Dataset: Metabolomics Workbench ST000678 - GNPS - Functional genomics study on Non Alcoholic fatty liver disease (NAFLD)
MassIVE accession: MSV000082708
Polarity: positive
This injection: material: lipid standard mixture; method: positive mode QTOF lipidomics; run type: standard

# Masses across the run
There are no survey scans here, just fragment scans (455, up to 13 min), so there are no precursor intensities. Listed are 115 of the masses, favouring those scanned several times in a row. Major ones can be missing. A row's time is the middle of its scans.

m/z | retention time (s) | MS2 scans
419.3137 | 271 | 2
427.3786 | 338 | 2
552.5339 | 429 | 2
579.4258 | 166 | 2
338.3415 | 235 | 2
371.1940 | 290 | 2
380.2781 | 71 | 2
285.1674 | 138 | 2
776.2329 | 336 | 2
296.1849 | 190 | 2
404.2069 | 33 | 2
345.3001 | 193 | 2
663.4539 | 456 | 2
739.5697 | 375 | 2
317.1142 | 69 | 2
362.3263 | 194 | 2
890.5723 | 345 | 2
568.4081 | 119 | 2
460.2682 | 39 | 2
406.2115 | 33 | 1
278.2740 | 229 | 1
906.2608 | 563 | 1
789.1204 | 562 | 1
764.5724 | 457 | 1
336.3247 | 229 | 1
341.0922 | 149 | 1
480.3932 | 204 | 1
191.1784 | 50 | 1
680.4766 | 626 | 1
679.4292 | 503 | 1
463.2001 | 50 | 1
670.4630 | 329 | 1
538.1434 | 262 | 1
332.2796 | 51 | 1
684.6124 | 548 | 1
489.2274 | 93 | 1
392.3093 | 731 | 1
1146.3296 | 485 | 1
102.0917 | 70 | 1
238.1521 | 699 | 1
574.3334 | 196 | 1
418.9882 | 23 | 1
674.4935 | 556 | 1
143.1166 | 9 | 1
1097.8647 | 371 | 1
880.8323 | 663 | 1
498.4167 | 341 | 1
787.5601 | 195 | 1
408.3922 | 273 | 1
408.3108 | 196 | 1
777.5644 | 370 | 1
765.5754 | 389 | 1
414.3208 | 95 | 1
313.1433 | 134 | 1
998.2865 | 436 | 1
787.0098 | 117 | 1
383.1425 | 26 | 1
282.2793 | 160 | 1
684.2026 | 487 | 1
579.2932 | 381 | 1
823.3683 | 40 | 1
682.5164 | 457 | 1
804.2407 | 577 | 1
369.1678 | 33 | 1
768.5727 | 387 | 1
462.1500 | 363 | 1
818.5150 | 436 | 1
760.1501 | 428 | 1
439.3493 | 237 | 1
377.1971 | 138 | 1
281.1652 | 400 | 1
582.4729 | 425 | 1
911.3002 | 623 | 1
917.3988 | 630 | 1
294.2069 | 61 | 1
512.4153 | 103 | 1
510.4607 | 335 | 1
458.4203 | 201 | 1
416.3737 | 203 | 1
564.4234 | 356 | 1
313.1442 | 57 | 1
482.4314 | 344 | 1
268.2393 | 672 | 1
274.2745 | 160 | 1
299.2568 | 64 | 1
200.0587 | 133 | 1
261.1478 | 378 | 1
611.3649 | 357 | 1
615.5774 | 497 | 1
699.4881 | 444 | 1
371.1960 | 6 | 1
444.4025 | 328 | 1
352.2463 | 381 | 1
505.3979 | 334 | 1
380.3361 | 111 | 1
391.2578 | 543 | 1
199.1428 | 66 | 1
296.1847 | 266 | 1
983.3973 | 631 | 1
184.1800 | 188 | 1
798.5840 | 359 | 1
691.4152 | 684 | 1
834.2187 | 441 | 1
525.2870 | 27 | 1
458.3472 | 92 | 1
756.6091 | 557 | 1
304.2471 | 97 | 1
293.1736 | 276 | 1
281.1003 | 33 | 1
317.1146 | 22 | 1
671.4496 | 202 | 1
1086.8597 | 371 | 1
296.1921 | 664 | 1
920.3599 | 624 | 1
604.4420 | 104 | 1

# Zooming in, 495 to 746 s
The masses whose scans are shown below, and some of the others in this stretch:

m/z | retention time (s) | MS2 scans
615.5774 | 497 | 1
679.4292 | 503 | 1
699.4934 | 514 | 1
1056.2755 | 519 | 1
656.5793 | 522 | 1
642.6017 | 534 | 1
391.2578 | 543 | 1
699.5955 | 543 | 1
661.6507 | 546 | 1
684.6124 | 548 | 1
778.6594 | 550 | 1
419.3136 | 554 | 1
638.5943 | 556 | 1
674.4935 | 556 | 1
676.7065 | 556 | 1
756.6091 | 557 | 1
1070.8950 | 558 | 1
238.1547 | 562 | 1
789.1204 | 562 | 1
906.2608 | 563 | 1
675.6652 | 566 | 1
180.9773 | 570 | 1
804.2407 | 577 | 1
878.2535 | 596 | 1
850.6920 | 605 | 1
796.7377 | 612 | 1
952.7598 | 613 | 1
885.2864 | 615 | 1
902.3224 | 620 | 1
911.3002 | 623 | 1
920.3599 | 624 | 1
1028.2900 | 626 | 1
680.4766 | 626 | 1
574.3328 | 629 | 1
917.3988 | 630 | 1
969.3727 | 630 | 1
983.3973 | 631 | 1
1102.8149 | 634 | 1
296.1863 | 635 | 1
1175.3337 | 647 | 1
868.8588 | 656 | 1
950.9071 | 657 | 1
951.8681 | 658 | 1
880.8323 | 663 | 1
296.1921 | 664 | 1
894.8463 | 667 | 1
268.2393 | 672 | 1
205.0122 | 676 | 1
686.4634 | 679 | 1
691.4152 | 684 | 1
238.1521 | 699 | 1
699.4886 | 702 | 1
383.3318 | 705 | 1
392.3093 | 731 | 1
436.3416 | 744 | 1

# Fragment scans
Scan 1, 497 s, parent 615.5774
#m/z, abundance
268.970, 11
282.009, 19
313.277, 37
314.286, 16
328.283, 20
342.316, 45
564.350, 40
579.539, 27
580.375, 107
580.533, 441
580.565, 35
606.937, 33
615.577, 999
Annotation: Ion formula probably C37H76NO5+. The selected precursor is its M+1 isotope peak.

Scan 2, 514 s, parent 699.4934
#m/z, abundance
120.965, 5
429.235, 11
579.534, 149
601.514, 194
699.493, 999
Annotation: Likely formula C37H73O8P ([M+Na]+, ion C37H73NaO8P+). Class: Glycerophospholipids.
Annotated peaks:
  429.235 C20H39NaO6P+
  579.534 C35H72NaO4+
  601.514 C37H70NaO4+ (H3PO4 lost)
  699.493 precursor

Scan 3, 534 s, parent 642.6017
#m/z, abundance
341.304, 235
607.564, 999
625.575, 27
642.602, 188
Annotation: Ion formula probably C39H80NO5+.
Annotated peaks:
  341.304 C21H41O3+
  607.564 C39H75O4+ (H2O + NH3 lost)
  642.602 precursor

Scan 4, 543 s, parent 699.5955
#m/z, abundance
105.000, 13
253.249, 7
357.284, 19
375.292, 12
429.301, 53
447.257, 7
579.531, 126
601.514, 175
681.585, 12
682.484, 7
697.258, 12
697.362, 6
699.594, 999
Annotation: Likely inorganic or metal-containing ion.

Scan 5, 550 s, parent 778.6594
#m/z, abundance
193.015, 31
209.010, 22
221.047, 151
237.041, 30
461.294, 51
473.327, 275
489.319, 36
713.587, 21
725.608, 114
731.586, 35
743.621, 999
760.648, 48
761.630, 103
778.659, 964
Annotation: Neutral losses: NH3 to 761.630, H2O + NH3 to 743.621.

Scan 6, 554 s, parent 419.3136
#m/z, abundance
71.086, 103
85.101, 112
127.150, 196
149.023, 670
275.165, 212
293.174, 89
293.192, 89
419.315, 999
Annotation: Likely Diisononyl phthalate, CC(C)CCCCCCOC(=O)c1ccccc1C(=O)OCCCCCCC(C)C or a close isomer (C26H42O4, [M+H]+). Class: Benzene and substituted derivatives.
Annotated peaks:
  71.086 C5H11+
  85.101 C6H13+
  149.023 C8H5O3+
  275.165 C17H23O3+
  293.174 C17H25O4+
  419.315 precursor

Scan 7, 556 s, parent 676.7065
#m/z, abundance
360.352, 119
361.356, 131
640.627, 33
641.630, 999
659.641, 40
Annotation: Likely inorganic or metal-containing ion.

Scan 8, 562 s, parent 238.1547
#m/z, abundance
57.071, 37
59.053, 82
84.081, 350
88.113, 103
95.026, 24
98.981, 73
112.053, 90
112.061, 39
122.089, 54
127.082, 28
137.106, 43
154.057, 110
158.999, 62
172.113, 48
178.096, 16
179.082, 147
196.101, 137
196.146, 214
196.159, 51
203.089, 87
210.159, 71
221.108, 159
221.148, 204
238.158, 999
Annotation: Neutral losses: CO to 210.159, C3H9N to 179.082. By mass alone: 88.113 C5H14N+, 84.081 C5H10N+, 57.071 C4H9+. Commonly read as 84.081 (lysine or pipecolate immonium), though other structures fit.

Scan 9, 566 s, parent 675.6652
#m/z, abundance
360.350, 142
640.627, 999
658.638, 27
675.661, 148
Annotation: Ion formula probably C45H87O3+. Another ion of the same compound would help confirm this.

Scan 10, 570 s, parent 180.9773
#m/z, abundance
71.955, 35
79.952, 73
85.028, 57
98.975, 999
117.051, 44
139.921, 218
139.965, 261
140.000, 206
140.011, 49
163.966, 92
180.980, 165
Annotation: Likely inorganic or metal-containing ion.

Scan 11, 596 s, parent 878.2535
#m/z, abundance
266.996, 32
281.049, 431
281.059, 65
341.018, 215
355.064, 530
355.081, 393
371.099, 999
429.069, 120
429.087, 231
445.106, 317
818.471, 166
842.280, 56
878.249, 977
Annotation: Likely siloxane background ion. A better scan would help confirm this.

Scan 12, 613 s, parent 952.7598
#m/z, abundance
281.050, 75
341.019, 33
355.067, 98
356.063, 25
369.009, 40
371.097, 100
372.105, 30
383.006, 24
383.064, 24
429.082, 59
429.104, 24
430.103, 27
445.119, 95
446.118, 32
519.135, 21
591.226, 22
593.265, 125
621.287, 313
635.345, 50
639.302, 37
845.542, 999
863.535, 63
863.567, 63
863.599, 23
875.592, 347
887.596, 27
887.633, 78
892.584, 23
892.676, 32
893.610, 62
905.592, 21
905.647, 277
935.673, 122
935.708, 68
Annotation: Ion formula probably C57H103NNaO8+. Another ion of the same compound would help confirm this.

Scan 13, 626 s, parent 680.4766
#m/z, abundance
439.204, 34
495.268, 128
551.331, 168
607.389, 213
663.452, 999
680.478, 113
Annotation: Likely Tris(2,4-di-tert-butylphenyl)phosphate, CC(C)(C)c1ccc(OP(=O)(Oc2ccc(C(C)(C)C)cc2C(C)(C)C)Oc2ccc(C(C)(C)C)cc2C(C)(C)C)c(C(C)(C)C)c1 or a close isomer (C42H63O4P, [M+NH4]+). Class: Organic phosphoric acids and derivatives.
Ranked candidates for C42H63O4P [M+NH4]+:
  Tris(2,4-di-tert-butylphenyl)phosphate, CC(C)(C)c1ccc(OP(=O)(Oc2ccc(C(C)(C)C)cc2C(C)(C)C)Oc2ccc(C(C)(C)C)cc2C(C)(C)C)c(C(C)(C)C)c1: 0.36
  tris(3,5-ditert-butylphenyl) phosphate, CC(C)(C)c1cc(OP(=O)(Oc2cc(C(C)(C)C)cc(C(C)(C)C)c2)Oc2cc(C(C)(C)C)cc(C(C)(C)C)c2)cc(C(C)(C)C)c1: 0.04
  not listed: 0.60
Annotated peaks:
  495.268 C30H40O4P+
  551.331 C34H48O4P+
  607.389 C38H56O4P+ (C4H11N lost)
  663.452 C42H64O4P+ (NH3 lost)
  680.478 precursor

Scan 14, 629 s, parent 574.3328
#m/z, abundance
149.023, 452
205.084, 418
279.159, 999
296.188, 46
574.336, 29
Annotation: Ranked ion formulas (unconfirmed): C30H49NNaO8+ 0.25.

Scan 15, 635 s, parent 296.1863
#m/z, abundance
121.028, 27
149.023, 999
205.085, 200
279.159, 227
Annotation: Likely Dibutyl phthalate, CCCCOC(=O)c1ccccc1C(=O)OCCCC or a close isomer (C16H22O4, [M+NH4]+).
Ranked candidates for C16H22O4 [M+NH4]+:
  Dibutyl phthalate, CCCCOC(=O)c1ccccc1C(=O)OCCCC: 0.45
  Diisobutyl phthalate, CC(C)COC(=O)c1ccccc1C(=O)OCC(C)C: 0.03
  not listed: 0.52
Annotated peaks:
  149.023 C8H5O3+
  279.159 C16H23O4+ (NH3 lost)

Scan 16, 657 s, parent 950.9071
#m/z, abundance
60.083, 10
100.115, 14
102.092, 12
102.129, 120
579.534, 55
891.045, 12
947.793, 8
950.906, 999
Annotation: Ion formula probably C60H120NO6+.
Annotated peaks:
  579.534 C37H71O4+
  950.906 precursor

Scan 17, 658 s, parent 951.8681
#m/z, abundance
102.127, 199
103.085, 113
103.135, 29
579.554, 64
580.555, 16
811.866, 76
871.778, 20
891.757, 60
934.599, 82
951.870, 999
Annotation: By mass alone: 103.085 C4H11N2O+, 102.127 C6H16N+.

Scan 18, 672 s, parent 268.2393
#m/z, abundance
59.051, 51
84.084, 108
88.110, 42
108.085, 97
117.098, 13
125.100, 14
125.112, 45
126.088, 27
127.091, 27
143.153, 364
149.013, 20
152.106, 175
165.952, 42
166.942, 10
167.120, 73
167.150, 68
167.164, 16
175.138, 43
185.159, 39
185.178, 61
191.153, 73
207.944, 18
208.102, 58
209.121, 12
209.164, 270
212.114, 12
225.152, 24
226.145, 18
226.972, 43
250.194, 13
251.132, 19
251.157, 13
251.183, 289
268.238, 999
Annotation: Neutral losses: C3H9N to 209.164. By mass alone: 143.153 C8H19N2+.

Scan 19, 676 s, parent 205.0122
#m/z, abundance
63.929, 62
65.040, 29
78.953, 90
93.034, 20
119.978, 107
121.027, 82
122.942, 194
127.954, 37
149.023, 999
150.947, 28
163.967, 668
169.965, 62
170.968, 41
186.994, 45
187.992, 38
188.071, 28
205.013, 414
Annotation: Likely formula C10H4O5 ([M+H]+, ion C10H5O5+).
Annotated peaks:
  121.027 C7H5O2+ (C3O3 lost)
  149.023 C8H5O3+ (C2O2 lost)
  205.013 precursor

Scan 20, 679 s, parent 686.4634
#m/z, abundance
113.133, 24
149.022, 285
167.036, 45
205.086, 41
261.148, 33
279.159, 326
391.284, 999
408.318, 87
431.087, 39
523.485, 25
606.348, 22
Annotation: Ion formula probably C40H64NO8+. Another ion of the same compound would help confirm this.
Annotated peaks:
  149.022 C8H5O3+
  205.086 C12H13O3+
  279.159 C16H23O4+
  391.284 C24H39O4+

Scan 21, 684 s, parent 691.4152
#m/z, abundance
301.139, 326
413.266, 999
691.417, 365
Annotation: Ion formula C40H60NaO8+; adduct and structure open. A better scan would help confirm this.
Annotated peaks:
  301.139 C16H22NaO4+
  691.417 precursor

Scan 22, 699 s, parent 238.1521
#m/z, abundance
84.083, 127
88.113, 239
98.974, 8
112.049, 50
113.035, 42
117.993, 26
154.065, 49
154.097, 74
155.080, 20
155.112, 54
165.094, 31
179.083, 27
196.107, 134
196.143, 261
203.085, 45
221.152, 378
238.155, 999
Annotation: Neutral losses: C2H2O to 196.143. By mass alone: 112.049 C4H6N3O+, 88.113 C5H14N+.

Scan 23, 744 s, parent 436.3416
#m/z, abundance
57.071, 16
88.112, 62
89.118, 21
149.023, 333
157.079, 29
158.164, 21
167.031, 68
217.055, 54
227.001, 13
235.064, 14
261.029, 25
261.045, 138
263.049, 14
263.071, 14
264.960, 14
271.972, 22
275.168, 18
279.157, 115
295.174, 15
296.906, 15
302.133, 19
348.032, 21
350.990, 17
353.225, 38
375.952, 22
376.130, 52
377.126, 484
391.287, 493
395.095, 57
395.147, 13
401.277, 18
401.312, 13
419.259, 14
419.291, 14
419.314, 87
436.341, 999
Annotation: Ion formula probably C26H46NO4+. The call may need more than this one scan.
Annotated peaks:
  88.112 C5H14N+
  149.023 C8H5O3+
  279.157 C16H23O4+
  391.287 C24H39O4+ (C2H7N lost)
  419.314 C26H43O4+ (NH3 lost)
  436.341 precursor

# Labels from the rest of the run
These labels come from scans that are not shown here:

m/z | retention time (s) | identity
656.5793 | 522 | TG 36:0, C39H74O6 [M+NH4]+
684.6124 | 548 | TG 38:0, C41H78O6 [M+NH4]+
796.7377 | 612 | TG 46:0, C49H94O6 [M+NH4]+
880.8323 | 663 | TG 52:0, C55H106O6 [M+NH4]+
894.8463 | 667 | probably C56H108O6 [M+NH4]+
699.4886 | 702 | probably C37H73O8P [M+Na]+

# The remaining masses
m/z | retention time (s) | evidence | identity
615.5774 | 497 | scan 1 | perhaps an isotope peak of C37H76NO5+
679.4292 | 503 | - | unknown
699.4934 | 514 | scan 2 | probably C37H73O8P [M+Na]+
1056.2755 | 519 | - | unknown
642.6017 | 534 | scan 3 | tentatively C39H80NO5+
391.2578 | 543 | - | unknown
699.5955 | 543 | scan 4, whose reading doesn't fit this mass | unknown
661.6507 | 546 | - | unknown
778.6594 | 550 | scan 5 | unknown
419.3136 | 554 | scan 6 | likely Diisononyl phthalate or an isomer, C26H42O4 [M+H]+, usually a lab contaminant
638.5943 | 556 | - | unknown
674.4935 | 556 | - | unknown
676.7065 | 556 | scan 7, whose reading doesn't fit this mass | unknown
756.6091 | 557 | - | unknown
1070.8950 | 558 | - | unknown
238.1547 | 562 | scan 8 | unknown
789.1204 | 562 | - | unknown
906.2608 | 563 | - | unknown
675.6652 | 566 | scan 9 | tentatively C45H87O3+
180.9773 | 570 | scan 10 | probably an inorganic or metal-containing ion
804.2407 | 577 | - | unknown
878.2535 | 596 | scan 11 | probably a siloxane background ion
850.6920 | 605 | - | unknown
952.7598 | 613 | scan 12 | tentatively C57H103NNaO8+
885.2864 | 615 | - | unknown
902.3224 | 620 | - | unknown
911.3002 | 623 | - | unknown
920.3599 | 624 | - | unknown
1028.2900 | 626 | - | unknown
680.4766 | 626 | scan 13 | likely Tris(2,4-di-tert-butylphenyl)phosphate or an isomer, C42H63O4P [M+NH4]+, usually a lab contaminant
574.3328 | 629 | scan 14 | unknown
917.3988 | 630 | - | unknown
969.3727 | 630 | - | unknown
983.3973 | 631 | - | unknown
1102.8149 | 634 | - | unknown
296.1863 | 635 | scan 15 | likely Dibutyl phthalate or an isomer, C16H22O4 [M+NH4]+, usually a lab contaminant
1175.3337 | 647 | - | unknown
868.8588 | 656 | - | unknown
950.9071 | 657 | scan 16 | tentatively C60H120NO6+
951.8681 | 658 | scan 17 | unknown
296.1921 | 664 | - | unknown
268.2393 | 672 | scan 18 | unknown
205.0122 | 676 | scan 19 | probably C10H4O5 [M+H]+
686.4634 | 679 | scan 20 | tentatively C40H64NO8+
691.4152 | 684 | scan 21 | probably C40H60NaO8+
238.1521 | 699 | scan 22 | unknown
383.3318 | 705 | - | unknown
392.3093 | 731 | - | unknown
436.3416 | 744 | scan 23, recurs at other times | tentatively C26H46NO4+ (perhaps background, or a peak's tail)